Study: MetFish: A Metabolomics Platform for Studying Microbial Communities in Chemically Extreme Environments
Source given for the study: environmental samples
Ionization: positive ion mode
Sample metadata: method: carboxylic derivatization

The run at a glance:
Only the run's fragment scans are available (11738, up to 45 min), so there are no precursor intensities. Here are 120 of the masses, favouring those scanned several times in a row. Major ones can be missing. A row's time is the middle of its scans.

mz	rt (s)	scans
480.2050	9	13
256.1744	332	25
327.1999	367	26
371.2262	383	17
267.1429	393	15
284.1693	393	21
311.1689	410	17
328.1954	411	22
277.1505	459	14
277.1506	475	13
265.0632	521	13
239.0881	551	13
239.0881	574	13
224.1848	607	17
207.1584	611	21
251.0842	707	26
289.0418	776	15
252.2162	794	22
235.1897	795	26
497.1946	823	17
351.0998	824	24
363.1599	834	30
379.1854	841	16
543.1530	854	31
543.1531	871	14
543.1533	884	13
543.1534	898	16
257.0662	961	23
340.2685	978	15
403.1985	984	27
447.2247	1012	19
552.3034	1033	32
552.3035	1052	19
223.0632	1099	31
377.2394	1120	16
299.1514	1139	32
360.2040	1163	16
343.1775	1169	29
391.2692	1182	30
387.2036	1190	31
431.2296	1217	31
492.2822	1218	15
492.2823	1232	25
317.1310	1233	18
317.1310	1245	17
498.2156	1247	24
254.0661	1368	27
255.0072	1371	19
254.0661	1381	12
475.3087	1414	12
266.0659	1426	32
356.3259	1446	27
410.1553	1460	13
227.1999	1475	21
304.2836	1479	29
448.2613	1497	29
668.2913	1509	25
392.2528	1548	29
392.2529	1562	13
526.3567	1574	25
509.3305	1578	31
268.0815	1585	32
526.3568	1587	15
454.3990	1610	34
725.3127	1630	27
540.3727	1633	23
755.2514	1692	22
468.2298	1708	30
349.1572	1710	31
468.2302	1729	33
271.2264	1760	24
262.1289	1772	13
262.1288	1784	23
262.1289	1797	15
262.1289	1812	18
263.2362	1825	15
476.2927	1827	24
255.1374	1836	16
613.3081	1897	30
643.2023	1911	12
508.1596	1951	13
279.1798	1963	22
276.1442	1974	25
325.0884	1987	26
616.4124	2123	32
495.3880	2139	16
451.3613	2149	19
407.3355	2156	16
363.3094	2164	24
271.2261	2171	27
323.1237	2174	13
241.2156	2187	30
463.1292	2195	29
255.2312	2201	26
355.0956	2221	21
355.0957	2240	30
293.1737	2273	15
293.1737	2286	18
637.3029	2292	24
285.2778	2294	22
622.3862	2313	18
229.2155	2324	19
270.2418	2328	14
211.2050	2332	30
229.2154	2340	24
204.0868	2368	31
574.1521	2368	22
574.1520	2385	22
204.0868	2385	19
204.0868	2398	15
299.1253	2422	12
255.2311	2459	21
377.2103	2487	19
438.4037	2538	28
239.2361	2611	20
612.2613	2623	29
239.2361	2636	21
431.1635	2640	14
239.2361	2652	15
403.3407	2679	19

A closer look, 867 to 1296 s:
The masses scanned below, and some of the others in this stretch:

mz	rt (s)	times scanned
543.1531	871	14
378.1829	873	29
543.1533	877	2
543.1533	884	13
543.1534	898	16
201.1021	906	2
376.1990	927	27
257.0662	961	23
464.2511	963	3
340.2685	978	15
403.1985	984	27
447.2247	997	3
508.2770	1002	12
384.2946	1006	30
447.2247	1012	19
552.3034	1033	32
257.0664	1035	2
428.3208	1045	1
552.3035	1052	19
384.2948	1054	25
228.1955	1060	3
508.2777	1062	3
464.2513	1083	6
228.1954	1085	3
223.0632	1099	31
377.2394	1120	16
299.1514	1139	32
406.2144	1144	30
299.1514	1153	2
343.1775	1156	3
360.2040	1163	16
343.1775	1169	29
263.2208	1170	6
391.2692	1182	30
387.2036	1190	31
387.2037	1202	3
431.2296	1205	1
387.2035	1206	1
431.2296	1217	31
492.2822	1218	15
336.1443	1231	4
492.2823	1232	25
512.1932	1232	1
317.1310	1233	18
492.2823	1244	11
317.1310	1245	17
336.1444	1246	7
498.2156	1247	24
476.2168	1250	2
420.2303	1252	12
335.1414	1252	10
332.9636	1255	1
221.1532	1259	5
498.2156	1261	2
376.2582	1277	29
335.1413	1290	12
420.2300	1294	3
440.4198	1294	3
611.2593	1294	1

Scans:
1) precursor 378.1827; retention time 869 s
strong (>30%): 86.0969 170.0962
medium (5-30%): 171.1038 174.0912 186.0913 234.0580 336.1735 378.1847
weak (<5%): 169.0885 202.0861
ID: Likely formula C19H27N3O3S ([M+H]+, ion C19H28N3O3S+). Class: Naphthalenes.
Peak formulas, by exact mass: 86.0969 C5H12N+ | 170.0962 C12H12N+ | 171.1038 C12H13N+• | 174.0912 C11H12NO+ | 186.0913 C12H12NO+ (loss of C7H16N2O2S) | 202.0861 C12H12NO2+ (loss of C7H16N2OS) | 234.0580 C12H12NO2S+ (loss of C7H16N2O) | 378.1847 C19H28N3O3S+ (precursor)
Candidates for C19H27N3O3S [M+H]+, with the chance of each: CC(=O)NCCCCCNS(=O)(=O)c1cccc2c(N(C)C)cccc12 (in silico): 0.21 | none of these: 0.79

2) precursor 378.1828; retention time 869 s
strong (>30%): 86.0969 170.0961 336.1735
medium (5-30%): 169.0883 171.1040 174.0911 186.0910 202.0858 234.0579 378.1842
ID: Likely formula C19H27N3O3S ([M+H]+, ion C19H28N3O3S+). Class: Naphthalenes.
Peak formulas, by exact mass: 86.0969 C5H12N+ | 170.0961 C12H12N+ | 171.1040 C12H13N+• | 174.0911 C11H12NO+ | 186.0910 C12H12NO+ (loss of C7H16N2O2S) | 202.0858 C12H12NO2+ (loss of C7H16N2OS) | 378.1842 C19H28N3O3S+ (precursor)
Candidates for C19H27N3O3S [M+H]+, with the chance of each: CC(=O)NCCCCCNS(=O)(=O)c1cccc2c(N(C)C)cccc12 (in silico): 0.21 | none of these: 0.79

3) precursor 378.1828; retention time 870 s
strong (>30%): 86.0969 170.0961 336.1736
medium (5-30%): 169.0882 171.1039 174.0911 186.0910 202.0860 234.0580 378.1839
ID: Likely formula C19H27N3O3S ([M+H]+, ion C19H28N3O3S+). Class: Naphthalenes.
Peak formulas, by exact mass: 86.0969 C5H12N+ | 170.0961 C12H12N+ | 171.1039 C12H13N+• | 174.0911 C11H12NO+ | 186.0910 C12H12NO+ (loss of C7H16N2O2S) | 202.0860 C12H12NO2+ (loss of C7H16N2OS) | 234.0580 C12H12NO2S+ (loss of C7H16N2O) | 378.1839 C19H28N3O3S+ (precursor)
Candidates for C19H27N3O3S [M+H]+, with the chance of each: CC(=O)NCCCCCNS(=O)(=O)c1cccc2c(N(C)C)cccc12 (in silico): 0.21 | none of these: 0.79

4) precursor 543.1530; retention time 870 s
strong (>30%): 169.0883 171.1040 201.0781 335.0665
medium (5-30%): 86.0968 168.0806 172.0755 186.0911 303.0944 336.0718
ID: The ion is best explained as C23H21F2N8O6+.
Peak formulas, by exact mass: 86.0968 C5H12N+ | 171.1040 C7H12FN4+

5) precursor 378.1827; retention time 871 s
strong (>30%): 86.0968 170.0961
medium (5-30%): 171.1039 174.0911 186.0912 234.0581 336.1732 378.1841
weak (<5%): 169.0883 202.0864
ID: Likely formula C19H27N3O3S ([M+H]+, ion C19H28N3O3S+). Class: Naphthalenes.
Peak formulas, by exact mass: 86.0968 C5H12N+ | 170.0961 C12H12N+ | 171.1039 C12H13N+• | 174.0911 C11H12NO+ | 186.0912 C12H12NO+ (loss of C7H16N2O2S) | 202.0864 C12H12NO2+ (loss of C7H16N2OS) | 234.0581 C12H12NO2S+ (loss of C7H16N2O) | 378.1841 C19H28N3O3S+ (precursor)
Candidates for C19H27N3O3S [M+H]+, with the chance of each: CC(=O)NCCCCCNS(=O)(=O)c1cccc2c(N(C)C)cccc12 (in silico): 0.21 | none of these: 0.79

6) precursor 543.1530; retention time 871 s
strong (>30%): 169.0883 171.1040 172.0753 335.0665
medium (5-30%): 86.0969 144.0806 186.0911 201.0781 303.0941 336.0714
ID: Formula only (level 4): C24H21F3N8O2S, [M+H]+.
Peak formulas, by exact mass: 86.0969 C5H12N+ | 144.0806 C10H10N+ | 169.0883 C7H10FN4+ | 171.1040 C7H12FN4+

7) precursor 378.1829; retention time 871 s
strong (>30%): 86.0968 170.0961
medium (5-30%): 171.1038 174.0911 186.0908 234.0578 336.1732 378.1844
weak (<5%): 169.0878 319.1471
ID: Likely formula C19H27N3O3S ([M+H]+, ion C19H28N3O3S+). Class: Naphthalenes.
Peak formulas, by exact mass: 86.0968 C5H12N+ | 170.0961 C12H12N+ | 171.1038 C12H13N+• | 174.0911 C11H12NO+ | 186.0908 C12H12NO+ (loss of C7H16N2O2S) | 378.1844 C19H28N3O3S+ (precursor)
Candidates for C19H27N3O3S [M+H]+, with the chance of each: CC(=O)NCCCCCNS(=O)(=O)c1cccc2c(N(C)C)cccc12 (in silico): 0.21 | none of these: 0.79

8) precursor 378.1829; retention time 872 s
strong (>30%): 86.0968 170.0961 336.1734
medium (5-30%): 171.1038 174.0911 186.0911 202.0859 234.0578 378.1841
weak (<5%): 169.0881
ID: Likely formula C19H27N3O3S ([M+H]+, ion C19H28N3O3S+). Class: Naphthalenes.
Peak formulas, by exact mass: 86.0968 C5H12N+ | 170.0961 C12H12N+ | 171.1038 C12H13N+• | 174.0911 C11H12NO+ | 186.0911 C12H12NO+ (loss of C7H16N2O2S) | 202.0859 C12H12NO2+ (loss of C7H16N2OS) | 378.1841 C19H28N3O3S+ (precursor)
Candidates for C19H27N3O3S [M+H]+, with the chance of each: CC(=O)NCCCCCNS(=O)(=O)c1cccc2c(N(C)C)cccc12 (in silico): 0.21 | none of these: 0.79

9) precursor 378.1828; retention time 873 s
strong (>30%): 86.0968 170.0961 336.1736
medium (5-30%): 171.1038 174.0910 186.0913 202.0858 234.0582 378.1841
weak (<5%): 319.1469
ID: Likely formula C19H27N3O3S ([M+H]+, ion C19H28N3O3S+). Class: Naphthalenes.
Peak formulas, by exact mass: 86.0968 C5H12N+ | 170.0961 C12H12N+ | 171.1038 C12H13N+• | 174.0910 C11H12NO+ | 186.0913 C12H12NO+ (loss of C7H16N2O2S) | 202.0858 C12H12NO2+ (loss of C7H16N2OS) | 234.0582 C12H12NO2S+ (loss of C7H16N2O) | 378.1841 C19H28N3O3S+ (precursor)
Candidates for C19H27N3O3S [M+H]+, with the chance of each: CC(=O)NCCCCCNS(=O)(=O)c1cccc2c(N(C)C)cccc12 (in silico): 0.21 | none of these: 0.79

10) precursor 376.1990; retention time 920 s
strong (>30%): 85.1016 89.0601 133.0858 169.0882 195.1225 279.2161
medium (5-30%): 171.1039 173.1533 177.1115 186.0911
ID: The ion is C14H34NO8S+. Class: Organic sulfuric acids and derivatives.
Peak formulas, by exact mass: 85.1016 C6H13+ | 89.0601 C4H9O2+ | 133.0858 C6H13O3+ | 169.0882 C12H11N+• | 171.1039 C12H13N+• | 173.1533 C10H21O2+ | 186.0911 C12H12NO+ | 195.1225 C8H19O5+ (loss of C6H15NO3S)

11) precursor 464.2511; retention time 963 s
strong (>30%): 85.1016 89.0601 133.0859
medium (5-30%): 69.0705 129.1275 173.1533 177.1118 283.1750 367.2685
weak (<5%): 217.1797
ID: Tentatively CCCCCCOCCOCCOCCOCCOCCOCCOS(=O)(=O)O or a related isomer (C18H38O10S, [M+NH4]+). Class: Organic sulfuric acids and derivatives.
Peak formulas, by exact mass: 69.0705 C5H9+ | 85.1016 C6H13+ | 89.0601 C4H9O2+ | 129.1275 C8H17O+ | 133.0859 C6H13O3+ | 173.1533 C10H21O2+ | 177.1118 C8H17O4+ | 217.1797 C12H25O3+ | 283.1750 C12H27O7+ (loss of C6H15NO3S)
Candidates for C18H38O10S [M+NH4]+, with the chance of each: CCCCCCOCCOCCOCCOCCOCCOCCOS(=O)(=O)O: 0.39 | none of these: 0.61

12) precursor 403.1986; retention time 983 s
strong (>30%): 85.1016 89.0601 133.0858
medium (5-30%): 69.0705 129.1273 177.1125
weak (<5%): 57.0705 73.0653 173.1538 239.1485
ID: Tentatively CCCCCCOCCOCCOCCOCCOCCOS(=O)(=O)O or a related isomer (C16H34O9S, [M+H]+). Class: Organic sulfuric acids and derivatives.
Peak formulas, by exact mass: 69.0705 C5H9+ | 73.0653 C4H9O+ | 85.1016 C6H13+ | 89.0601 C4H9O2+ | 129.1273 C8H17O+ | 133.0858 C6H13O3+ | 177.1125 C8H17O4+
Candidates for C16H34O9S [M+H]+, with the chance of each: CCCCCCOCCOCCOCCOCCOCCOS(=O)(=O)O: 0.41 | none of these: 0.59

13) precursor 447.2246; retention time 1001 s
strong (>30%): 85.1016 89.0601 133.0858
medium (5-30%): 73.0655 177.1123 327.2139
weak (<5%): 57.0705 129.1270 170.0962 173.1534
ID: Likely formula C18H38O10S ([M+H]+, ion C18H39O10S+).
Peak formulas, by exact mass: 57.0705 C4H9+ | 73.0655 C4H9O+ | 85.1016 C6H13+ | 89.0601 C4H9O2+ | 129.1270 C8H17O+ | 133.0858 C6H13O3+ | 173.1534 C10H21O2+ | 177.1123 C8H17O4+
Candidates for C18H38O10S [M+H]+, with the chance of each: CCCCCCOCCOCCOCCOCCOCCOCCOS(=O)(=O)O: 0.43 | none of these: 0.57

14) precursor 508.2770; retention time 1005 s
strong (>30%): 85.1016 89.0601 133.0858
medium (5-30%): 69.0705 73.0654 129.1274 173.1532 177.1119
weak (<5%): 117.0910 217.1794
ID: Likely formula C20H42O11S ([M+NH4]+, ion C20H46NO11S+). Class: Organic sulfuric acids and derivatives.
Peak formulas, by exact mass: 69.0705 C5H9+ | 73.0654 C4H9O+ | 85.1016 C6H13+ | 89.0601 C4H9O2+ | 117.0910 C6H13O2+ | 129.1274 C8H17O+ | 133.0858 C6H13O3+ | 173.1532 C10H21O2+ | 177.1119 C8H17O4+ | 217.1794 C12H25O3+
Candidates for C20H42O11S [M+NH4]+, with the chance of each: CCCCCCOCCOCCOCCOCCOCCOCCOCCOS(=O)(=O)O (in silico): 0.17 | none of these: 0.83

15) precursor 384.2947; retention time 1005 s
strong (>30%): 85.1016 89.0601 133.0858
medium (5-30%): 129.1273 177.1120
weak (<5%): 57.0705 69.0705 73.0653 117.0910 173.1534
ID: Likely formula C18H38O7 ([M+NH4]+, ion C18H42NO7+). Class: Organooxygen compounds.
Peak formulas, by exact mass: 69.0705 C5H9+ | 73.0653 C4H9O+ | 85.1016 C6H13+ | 89.0601 C4H9O2+ | 129.1273 C8H17O+ | 133.0858 C6H13O3+ | 173.1534 C10H21O2+ | 177.1120 C8H17O4+
Candidates for C18H38O7 [M+NH4]+, with the chance of each: CCCCCCOCCOCCOCCOCCOCCOCCO: 0.16 | CCC(C)CCOCCOCCOCCOCCOCCOCCO: 0.10 | CC(C)CCCOCCOCCOCCOCCOCCOCCO (in silico): 0.04 | none of these: 0.70

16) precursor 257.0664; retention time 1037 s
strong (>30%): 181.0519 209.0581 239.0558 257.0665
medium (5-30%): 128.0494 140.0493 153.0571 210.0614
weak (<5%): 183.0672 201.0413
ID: Likely formula C12H8N4O3 ([M+H]+, ion C12H9N4O3+).

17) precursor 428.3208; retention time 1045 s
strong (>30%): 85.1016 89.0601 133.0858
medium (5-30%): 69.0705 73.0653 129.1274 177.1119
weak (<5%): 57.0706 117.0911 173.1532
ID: Likely formula C20H42O8 ([M+NH4]+, ion C20H46NO8+). Class: Organooxygen compounds.
Peak formulas, by exact mass: 69.0705 C5H9+ | 73.0653 C4H9O+ | 85.1016 C6H13+ | 89.0601 C4H9O2+ | 129.1274 C8H17O+ | 133.0858 C6H13O3+ | 173.1532 C10H21O2+ | 177.1119 C8H17O4+
Candidates for C20H42O8 [M+NH4]+, with the chance of each: CCCCCCOCCOCCOCCOCCOCCOCCOCCO: 0.47 | CCC(C)CCOCCOCCOCCOCCOCCOCCOCCO: 0.12 | none of these: 0.41

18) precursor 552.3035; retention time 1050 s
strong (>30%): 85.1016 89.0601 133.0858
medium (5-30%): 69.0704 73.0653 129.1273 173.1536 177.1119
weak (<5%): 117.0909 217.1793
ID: Likely formula C22H46O12S ([M+NH4]+, ion C22H50NO12S+). Class: Organic sulfuric acids and derivatives.
Peak formulas, by exact mass: 69.0704 C5H9+ | 73.0653 C4H9O+ | 85.1016 C6H13+ | 89.0601 C4H9O2+ | 117.0909 C6H13O2+ | 129.1273 C8H17O+ | 133.0858 C6H13O3+ | 173.1536 C10H21O2+ | 177.1119 C8H17O4+
Candidates for C22H46O12S [M+NH4]+, with the chance of each: CCCCCCOCCOCCOCCOCCOCCOCCOCCOCCOS(=O)(=O)O (in silico): 0.16 | none of these: 0.84

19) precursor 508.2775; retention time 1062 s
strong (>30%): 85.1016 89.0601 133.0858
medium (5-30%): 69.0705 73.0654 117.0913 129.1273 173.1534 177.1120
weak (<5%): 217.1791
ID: Likely formula C20H42O11S ([M+NH4]+, ion C20H46NO11S+). Class: Organic sulfuric acids and derivatives.
Peak formulas, by exact mass: 69.0705 C5H9+ | 73.0654 C4H9O+ | 85.1016 C6H13+ | 89.0601 C4H9O2+ | 117.0913 C6H13O2+ | 129.1273 C8H17O+ | 133.0858 C6H13O3+ | 173.1534 C10H21O2+ | 177.1120 C8H17O4+
Candidates for C20H42O11S [M+NH4]+, with the chance of each: CCCCCCOCCOCCOCCOCCOCCOCCOCCOS(=O)(=O)O (in silico): 0.17 | none of these: 0.83

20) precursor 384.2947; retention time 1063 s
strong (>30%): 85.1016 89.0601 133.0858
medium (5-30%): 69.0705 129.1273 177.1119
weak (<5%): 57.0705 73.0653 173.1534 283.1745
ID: Likely formula C18H38O7 ([M+NH4]+, ion C18H42NO7+). Class: Organooxygen compounds.
Peak formulas, by exact mass: 69.0705 C5H9+ | 73.0653 C4H9O+ | 85.1016 C6H13+ | 89.0601 C4H9O2+ | 129.1273 C8H17O+ | 133.0858 C6H13O3+ | 173.1534 C10H21O2+ | 177.1119 C8H17O4+
Candidates for C18H38O7 [M+NH4]+, with the chance of each: CCCCCCOCCOCCOCCOCCOCCOCCO: 0.16 | CCC(C)CCOCCOCCOCCOCCOCCOCCO: 0.10 | CC(C)CCCOCCOCCOCCOCCOCCOCCO (in silico): 0.04 | none of these: 0.70

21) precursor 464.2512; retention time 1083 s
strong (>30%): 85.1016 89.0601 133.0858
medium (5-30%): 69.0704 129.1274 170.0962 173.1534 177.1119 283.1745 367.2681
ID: Tentatively CCCCCCOCCOCCOCCOCCOCCOCCOS(=O)(=O)O or a related isomer (C18H38O10S, [M+NH4]+). Class: Organic sulfuric acids and derivatives.
Peak formulas, by exact mass: 69.0704 C5H9+ | 85.1016 C6H13+ | 89.0601 C4H9O2+ | 129.1274 C8H17O+ | 133.0858 C6H13O3+ | 170.0962 C12H12N+ | 173.1534 C10H21O2+ | 177.1119 C8H17O4+
Candidates for C18H38O10S [M+NH4]+, with the chance of each: CCCCCCOCCOCCOCCOCCOCCOCCOS(=O)(=O)O: 0.39 | none of these: 0.61

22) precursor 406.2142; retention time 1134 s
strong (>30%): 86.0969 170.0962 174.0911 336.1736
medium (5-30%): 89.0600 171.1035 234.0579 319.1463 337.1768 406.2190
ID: Tentatively CCCC(=O)NCCCCCNS(=O)(=O)c1cccc2c(N(C)C)cccc12 or a related isomer (C21H31N3O3S, [M+H]+). Class: Naphthalenes.
Peak formulas, by exact mass: 86.0969 C5H12N+ | 170.0962 C12H12N+ | 174.0911 C11H12NO+ | 234.0579 C12H12NO2S+ (loss of C9H20N2O) | 406.2190 C21H32N3O3S+ (precursor)
Candidates for C21H31N3O3S [M+H]+, with the chance of each: CCCC(=O)NCCCCCNS(=O)(=O)c1cccc2c(N(C)C)cccc12: 0.37 | none of these: 0.63

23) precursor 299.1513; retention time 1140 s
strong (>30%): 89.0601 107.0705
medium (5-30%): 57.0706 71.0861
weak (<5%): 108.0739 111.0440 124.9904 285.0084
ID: Likely formula C12H26O6S ([M+H]+, ion C12H27O6S+). Class: Organic sulfuric acids and derivatives.
Peak formulas, by exact mass: 57.0706 C4H9+ | 71.0861 C5H11+ | 89.0601 C4H9O2+ | 107.0705 C4H11O3+ (loss of C8H16O3S)
Candidates for C12H26O6S [M+H]+, with the chance of each: 2-(2-octoxyethoxy)ethyl hydrogen sulfate, CCCCCCCCOCCOCCOS(=O)(=O)O: 0.43 | 2-[2-(2-ethylhexoxy)ethoxy]ethyl hydrogen sulfate, CCCCC(CC)COCCOCCOS(=O)(=O)O: 0.04 | none of these: 0.53

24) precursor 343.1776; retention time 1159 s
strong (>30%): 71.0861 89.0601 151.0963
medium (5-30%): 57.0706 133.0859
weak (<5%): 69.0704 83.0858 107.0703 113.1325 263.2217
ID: [M+H]+ of C14H30O7S; best candidate, uncertain: 2-[2-(2-octoxyethoxy)ethoxy]ethyl hydrogen sulfate, CCCCCCCCOCCOCCOCCOS(=O)(=O)O. Class: Organic sulfuric acids and derivatives.
Peak formulas, by exact mass: 57.0706 C4H9+ | 71.0861 C5H11+ | 89.0601 C4H9O2+ | 133.0859 C6H13O3+ | 151.0963 C6H15O4+ (loss of C8H16O3S)
Candidates for C14H30O7S [M+H]+, with the chance of each: 2-[2-(2-octoxyethoxy)ethoxy]ethyl hydrogen sulfate, CCCCCCCCOCCOCCOCCOS(=O)(=O)O: 0.54 | none of these: 0.46

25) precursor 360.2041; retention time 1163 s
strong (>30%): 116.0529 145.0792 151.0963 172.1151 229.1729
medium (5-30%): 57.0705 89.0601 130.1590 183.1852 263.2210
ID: The ion is C14H34NO7S+. Another ion of the same compound would help confirm this.
Peak formulas, by exact mass: 57.0705 C4H9+ | 89.0601 C4H9O2+ | 151.0963 C6H15O4+ | 172.1151 C9H18NS+

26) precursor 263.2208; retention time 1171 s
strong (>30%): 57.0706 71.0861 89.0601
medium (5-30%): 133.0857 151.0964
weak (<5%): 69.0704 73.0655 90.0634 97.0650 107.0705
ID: The ion is C14H31O4+. Class: Organooxygen compounds.
Peak formulas, by exact mass: 57.0706 C4H9+ | 71.0861 C5H11+ (loss of C9H20O4) | 151.0964 C6H15O4+ (loss of C8H16)

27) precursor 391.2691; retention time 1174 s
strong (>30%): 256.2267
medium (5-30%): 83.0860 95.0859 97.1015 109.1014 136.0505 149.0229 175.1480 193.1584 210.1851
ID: Fragments with one fitting formula: 136.0505 C6H6N3O+, 109.1014 C8H13+, 97.1015 C7H13+, 95.0859 C7H11+, 83.0860 C6H11+. Candidate ion formulas, none certain: C21H35N4O3+, score 0.37.

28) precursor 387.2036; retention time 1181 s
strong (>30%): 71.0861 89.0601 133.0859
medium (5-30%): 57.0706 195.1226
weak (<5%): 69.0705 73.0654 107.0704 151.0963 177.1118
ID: Likely formula C16H34O8S ([M+H]+, ion C16H35O8S+). Class: Organic sulfuric acids and derivatives.
Peak formulas, by exact mass: 57.0706 C4H9+ | 71.0861 C5H11+ | 73.0654 C4H9O+ | 89.0601 C4H9O2+ | 107.0704 C4H11O3+ | 133.0859 C6H13O3+ | 177.1118 C8H17O4+ | 195.1226 C8H19O5+ (loss of C8H16O3S)
Candidates for C16H34O8S [M+H]+, with the chance of each: CCCCCCCCOCCOCCOCCOCCOS(=O)(=O)O (in silico): 0.19 | CCCCC(CC)COCCOCCOCCOCCOS(=O)(=O)O: 0.03 | none of these: 0.78

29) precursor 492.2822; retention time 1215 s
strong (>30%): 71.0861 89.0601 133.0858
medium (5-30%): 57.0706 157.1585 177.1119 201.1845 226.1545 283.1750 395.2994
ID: [M+NH4]+ of C20H42O10S; best candidate, uncertain: CCCCCCCCOCCOCCOCCOCCOCCOCCOS(=O)(=O)O. Class: Organic sulfuric acids and derivatives.
Peak formulas, by exact mass: 57.0706 C4H9+ | 71.0861 C5H11+ | 89.0601 C4H9O2+ | 133.0858 C6H13O3+ | 157.1585 C10H21O+ | 177.1119 C8H17O4+ | 201.1845 C12H25O2+ | 283.1750 C12H27O7+
Candidates for C20H42O10S [M+NH4]+, with the chance of each: CCCCCCCCOCCOCCOCCOCCOCCOCCOS(=O)(=O)O: 0.52 | none of these: 0.48

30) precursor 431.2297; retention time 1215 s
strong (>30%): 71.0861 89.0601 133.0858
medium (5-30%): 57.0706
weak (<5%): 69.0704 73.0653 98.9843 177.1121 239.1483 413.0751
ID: Tentatively CCCCCCCCOCCOCCOCCOCCOCCOS(=O)(=O)O or a related isomer (C18H38O9S, [M+H]+). Class: Organic sulfuric acids and derivatives.
Peak formulas, by exact mass: 57.0706 C4H9+ | 69.0704 C5H9+ | 71.0861 C5H11+ | 73.0653 C4H9O+ | 89.0601 C4H9O2+ | 133.0858 C6H13O3+
Candidates for C18H38O9S [M+H]+, with the chance of each: CCCCCCCCOCCOCCOCCOCCOCCOS(=O)(=O)O: 0.49 | none of these: 0.51

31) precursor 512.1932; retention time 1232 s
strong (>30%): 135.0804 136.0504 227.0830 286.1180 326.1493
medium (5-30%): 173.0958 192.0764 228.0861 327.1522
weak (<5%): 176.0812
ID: Fragments with one fitting formula: 136.0504 C6H6N3O+, 135.0804 C9H11O+.

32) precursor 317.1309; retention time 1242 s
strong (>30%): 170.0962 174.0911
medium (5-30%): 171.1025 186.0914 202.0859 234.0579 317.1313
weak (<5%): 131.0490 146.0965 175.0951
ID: Likely formula C17H20N2O2S ([M+H]+, ion C17H21N2O2S+). Class: Naphthalenes.
Peak formulas, by exact mass: 146.0965 C10H12N+ (loss of C7H9NO2S) | 170.0962 C12H12N+ (loss of C5H9NO2S) | 174.0911 C11H12NO+ (loss of C6H9NOS) | 186.0914 C12H12NO+ (loss of C5H9NOS) | 202.0859 C12H12NO2+ (loss of C5H9NS) | 234.0579 C12H12NO2S+ (loss of C5H9N) | 317.1313 C17H21N2O2S+ (precursor)

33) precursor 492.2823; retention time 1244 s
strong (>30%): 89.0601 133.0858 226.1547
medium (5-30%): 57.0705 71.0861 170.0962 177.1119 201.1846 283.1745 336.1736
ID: Likely formula C20H42O10S ([M+NH4]+, ion C20H46NO10S+).
Peak formulas, by exact mass: 57.0705 C4H9+ | 71.0861 C5H11+ | 89.0601 C4H9O2+ | 133.0858 C6H13O3+ | 170.0962 C12H12N+ | 177.1119 C8H17O4+ | 201.1846 C12H25O2+
Candidates for C20H42O10S [M+NH4]+, with the chance of each: CCCCCCCCOCCOCCOCCOCCOCCOCCOS(=O)(=O)O: 0.61 | none of these: 0.39

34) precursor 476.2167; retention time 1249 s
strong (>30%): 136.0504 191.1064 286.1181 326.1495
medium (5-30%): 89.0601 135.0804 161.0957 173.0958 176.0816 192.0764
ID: Likely formula C27H29N3O5 ([M+H]+, ion C27H30N3O5+).
Peak formulas, by exact mass: 135.0804 C9H11O+ | 136.0504 C6H6N3O+ | 161.0957 C11H13O+ | 173.0958 C12H13O+ | 176.0816 C9H10N3O+ | 191.1064 C12H15O2+ | 192.0764 C9H10N3O2+
Candidates for C27H29N3O5 [M+H]+, with the chance of each: CC(C)(c1ccc(OCC(O)COn2nnc3ccccc32)cc1)c1ccc(OCC2CO2)cc1 (in silico): 0.21 | none of these: 0.79

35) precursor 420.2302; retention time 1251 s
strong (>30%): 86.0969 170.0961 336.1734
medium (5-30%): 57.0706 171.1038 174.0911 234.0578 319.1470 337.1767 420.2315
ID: Likely formula C22H33N3O3S ([M+H]+, ion C22H34N3O3S+).

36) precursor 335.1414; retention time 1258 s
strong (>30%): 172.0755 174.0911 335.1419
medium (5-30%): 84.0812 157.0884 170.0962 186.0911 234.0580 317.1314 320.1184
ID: Tentatively 1-[5-(dimethylamino)naphthalen-1-yl]sulfonylpiperidin-3-ol, CN(C)c1cccc2c(S(=O)(=O)N3CCCC(O)C3)cccc12 or a related isomer (C17H22N2O3S, [M+H]+). Class: Naphthalenes.
Peak formulas, by exact mass: 84.0812 C5H10N+ | 157.0884 C11H11N+• | 170.0962 C12H12N+ (loss of C5H11NO3S) | 172.0755 C11H10NO+ (loss of C6H13NO2S) | 174.0911 C11H12NO+ (loss of C6H11NO2S) | 186.0911 C12H12NO+ (loss of C5H11NO2S) | 234.0580 C12H12NO2S+ (loss of C5H11NO) | 335.1419 C17H23N2O3S+ (precursor)
Candidates for C17H22N2O3S [M+H]+, with the chance of each: 1-[5-(dimethylamino)naphthalen-1-yl]sulfonylpiperidin-3-ol, CN(C)c1cccc2c(S(=O)(=O)N3CCCC(O)C3)cccc12: 0.41 | 1-[5-(dimethylamino)naphthalen-1-yl]sulfonylpiperidin-4-ol, CN(C)c1cccc2c(S(=O)(=O)N3CCC(O)CC3)cccc12: 0.17 | CN(C)c1cccc2c(S(=O)(=O)N3CCCC3CO)cccc12: 0.04 | none of these: 0.38

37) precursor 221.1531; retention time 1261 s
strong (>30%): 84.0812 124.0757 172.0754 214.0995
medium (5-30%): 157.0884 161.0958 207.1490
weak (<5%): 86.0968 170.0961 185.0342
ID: Fragments with one fitting formula: 84.0812 C5H10N+.

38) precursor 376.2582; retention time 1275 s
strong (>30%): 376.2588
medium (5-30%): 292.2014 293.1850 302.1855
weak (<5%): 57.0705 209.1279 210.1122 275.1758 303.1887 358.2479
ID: The ion is C21H34N3O3+. A better scan would help confirm this.

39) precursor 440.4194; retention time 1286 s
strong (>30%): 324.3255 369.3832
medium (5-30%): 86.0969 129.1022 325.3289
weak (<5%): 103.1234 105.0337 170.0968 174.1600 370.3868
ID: Fragments with one fitting formula: 129.1022 C6H13N2O+, 86.0969 C5H12N+.

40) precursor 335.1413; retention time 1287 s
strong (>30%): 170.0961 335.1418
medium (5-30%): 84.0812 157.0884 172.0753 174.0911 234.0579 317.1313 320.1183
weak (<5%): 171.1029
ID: Tentatively 1-[5-(dimethylamino)naphthalen-1-yl]sulfonylpiperidin-3-ol, CN(C)c1cccc2c(S(=O)(=O)N3CCCC(O)C3)cccc12 or a related isomer (C17H22N2O3S, [M+H]+). Class: Naphthalenes.
Peak formulas, by exact mass: 84.0812 C5H10N+ | 157.0884 C11H11N+• | 170.0961 C12H12N+ (loss of C5H11NO3S) | 171.1029 C9H15O3+ (loss of C8H8N2S) | 172.0753 C11H10NO+ (loss of C6H13NO2S) | 174.0911 C11H12NO+ (loss of C6H11NO2S) | 335.1418 C17H23N2O3S+ (precursor)
Candidates for C17H22N2O3S [M+H]+, with the chance of each: 1-[5-(dimethylamino)naphthalen-1-yl]sulfonylpiperidin-3-ol, CN(C)c1cccc2c(S(=O)(=O)N3CCCC(O)C3)cccc12: 0.41 | 1-[5-(dimethylamino)naphthalen-1-yl]sulfonylpiperidin-4-ol, CN(C)c1cccc2c(S(=O)(=O)N3CCC(O)CC3)cccc12: 0.17 | CN(C)c1cccc2c(S(=O)(=O)N3CCCC3CO)cccc12: 0.04 | none of these: 0.38

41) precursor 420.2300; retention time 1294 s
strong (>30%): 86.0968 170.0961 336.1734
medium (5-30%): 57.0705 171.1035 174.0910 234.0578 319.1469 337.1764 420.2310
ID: Likely formula C22H33N3O3S ([M+H]+, ion C22H34N3O3S+). Class: Naphthalenes.
Peak formulas, by exact mass: 57.0705 C4H9+ | 86.0968 C5H12N+ | 170.0961 C12H12N+ | 174.0910 C11H12NO+ | 420.2310 C22H34N3O3S+ (precursor)
Candidates for C22H33N3O3S [M+H]+, with the chance of each: CC(C)CC(=O)NCCCCCNS(=O)(=O)c1cccc2c(N(C)C)cccc12 (in silico): 0.20 | none of these: 0.80

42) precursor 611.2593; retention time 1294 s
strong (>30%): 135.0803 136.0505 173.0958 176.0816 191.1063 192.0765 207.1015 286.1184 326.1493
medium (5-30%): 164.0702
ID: Likely formula C33H34N6O6 ([M+H]+, ion C33H35N6O6+). Class: Benzene and substituted derivatives.
Peak formulas, by exact mass: 135.0803 C9H11O+ | 136.0505 C6H6N3O+ | 164.0702 C9H10NO2+ | 173.0958 C12H13O+ | 176.0816 C9H10N3O+ | 191.1063 C12H15O2+ | 192.0765 C9H10N3O2+ | 207.1015 C12H15O3+ | 286.1184 C15H16N3O3+ | 326.1493 C16H18N6O2+•
Candidates for C33H34N6O6 [M+H]+, with the chance of each: CC(C)(c1ccc(OCC(O)COn2nnc3ccccc32)cc1)c1ccc(OCC(O)COn2nnc3ccccc32)cc1 (in silico): 0.14 | none of these: 0.86

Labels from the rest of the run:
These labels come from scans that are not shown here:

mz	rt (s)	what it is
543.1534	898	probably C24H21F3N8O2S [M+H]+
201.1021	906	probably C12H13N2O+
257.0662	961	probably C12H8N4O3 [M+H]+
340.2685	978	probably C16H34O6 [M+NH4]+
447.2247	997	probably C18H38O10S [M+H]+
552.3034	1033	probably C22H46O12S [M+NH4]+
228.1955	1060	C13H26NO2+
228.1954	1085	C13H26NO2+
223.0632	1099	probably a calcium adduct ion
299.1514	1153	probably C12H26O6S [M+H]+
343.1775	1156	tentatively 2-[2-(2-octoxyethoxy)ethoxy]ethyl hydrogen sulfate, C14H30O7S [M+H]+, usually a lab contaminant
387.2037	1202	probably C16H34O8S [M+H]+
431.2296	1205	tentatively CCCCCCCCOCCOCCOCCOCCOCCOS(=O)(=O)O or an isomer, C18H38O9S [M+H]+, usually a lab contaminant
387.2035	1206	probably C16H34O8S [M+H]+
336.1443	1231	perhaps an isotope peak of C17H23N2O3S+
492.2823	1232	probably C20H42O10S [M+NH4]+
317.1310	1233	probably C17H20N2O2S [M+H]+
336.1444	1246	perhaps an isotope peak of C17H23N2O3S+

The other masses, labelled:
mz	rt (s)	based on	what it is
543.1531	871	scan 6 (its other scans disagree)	probably C24H21F3N8O2S [M+H]+
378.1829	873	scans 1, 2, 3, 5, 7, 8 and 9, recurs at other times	probably C19H27N3O3S [M+H]+ (perhaps background, or a peak's tail)
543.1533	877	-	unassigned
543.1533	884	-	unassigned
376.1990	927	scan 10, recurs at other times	C14H34NO8S+ (perhaps background, or a peak's tail)
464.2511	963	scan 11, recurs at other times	tentatively CCCCCCOCCOCCOCCOCCOCCOCCOS(=O)(=O)O or an isomer, C18H38O10S [M+NH4]+, usually a lab contaminant (perhaps background, or a peak's tail)
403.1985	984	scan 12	tentatively CCCCCCOCCOCCOCCOCCOCCOS(=O)(=O)O or an isomer, C16H34O9S [M+H]+, usually a lab contaminant
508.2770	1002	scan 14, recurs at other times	probably C20H42O11S [M+NH4]+ (perhaps background, or a peak's tail)
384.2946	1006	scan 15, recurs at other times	probably C18H38O7 [M+NH4]+ (perhaps background, or a peak's tail)
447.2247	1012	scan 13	probably C18H38O10S [M+H]+
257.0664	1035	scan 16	probably C12H8N4O3 [M+H]+
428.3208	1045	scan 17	probably C20H42O8 [M+NH4]+
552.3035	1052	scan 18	probably C22H46O12S [M+NH4]+
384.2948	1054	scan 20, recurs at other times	probably C18H38O7 [M+NH4]+ (perhaps background, or a peak's tail)
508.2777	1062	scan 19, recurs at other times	probably C20H42O11S [M+NH4]+ (perhaps background, or a peak's tail)
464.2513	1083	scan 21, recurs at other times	tentatively CCCCCCOCCOCCOCCOCCOCCOCCOS(=O)(=O)O or an isomer, C18H38O10S [M+NH4]+, usually a lab contaminant (perhaps background, or a peak's tail)
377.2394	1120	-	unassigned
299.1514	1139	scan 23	probably C12H26O6S [M+H]+
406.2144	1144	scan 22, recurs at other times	tentatively CCCC(=O)NCCCCCNS(=O)(=O)c1cccc2c(N(C)C)cccc12 or an isomer, C21H31N3O3S [M+H]+ (perhaps background, or a peak's tail)
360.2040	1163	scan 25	probably C14H34NO7S+
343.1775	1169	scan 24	tentatively 2-[2-(2-octoxyethoxy)ethoxy]ethyl hydrogen sulfate, C14H30O7S [M+H]+, usually a lab contaminant
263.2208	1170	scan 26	C14H31O4+
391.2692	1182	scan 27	unassigned
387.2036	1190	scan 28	probably C16H34O8S [M+H]+
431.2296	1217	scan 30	tentatively CCCCCCCCOCCOCCOCCOCCOCCOS(=O)(=O)O or an isomer, C18H38O9S [M+H]+, usually a lab contaminant
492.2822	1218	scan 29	tentatively CCCCCCCCOCCOCCOCCOCCOCCOCCOS(=O)(=O)O, C20H42O10S [M+NH4]+, usually a lab contaminant
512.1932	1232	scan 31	unassigned
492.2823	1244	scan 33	probably C20H42O10S [M+NH4]+
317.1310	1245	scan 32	probably C17H20N2O2S [M+H]+
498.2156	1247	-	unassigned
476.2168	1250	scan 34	probably C27H29N3O5 [M+H]+
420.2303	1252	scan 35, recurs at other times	probably C22H33N3O3S [M+H]+ (perhaps background, or a peak's tail)
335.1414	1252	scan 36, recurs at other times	tentatively 1-[5-(dimethylamino)naphthalen-1-yl]sulfonylpiperidin-3-ol or an isomer, C17H22N2O3S [M+H]+ (perhaps background, or a peak's tail)
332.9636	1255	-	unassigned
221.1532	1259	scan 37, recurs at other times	unassigned (perhaps background, or a peak's tail)
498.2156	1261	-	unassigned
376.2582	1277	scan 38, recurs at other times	probably C21H34N3O3+ (perhaps background, or a peak's tail)
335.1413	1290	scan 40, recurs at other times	tentatively 1-[5-(dimethylamino)naphthalen-1-yl]sulfonylpiperidin-3-ol or an isomer, C17H22N2O3S [M+H]+ (perhaps background, or a peak's tail)
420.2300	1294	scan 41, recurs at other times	probably C22H33N3O3S [M+H]+ (perhaps background, or a peak's tail)
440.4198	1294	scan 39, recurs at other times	unassigned (perhaps background, or a peak's tail)
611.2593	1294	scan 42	probably C33H34N6O6 [M+H]+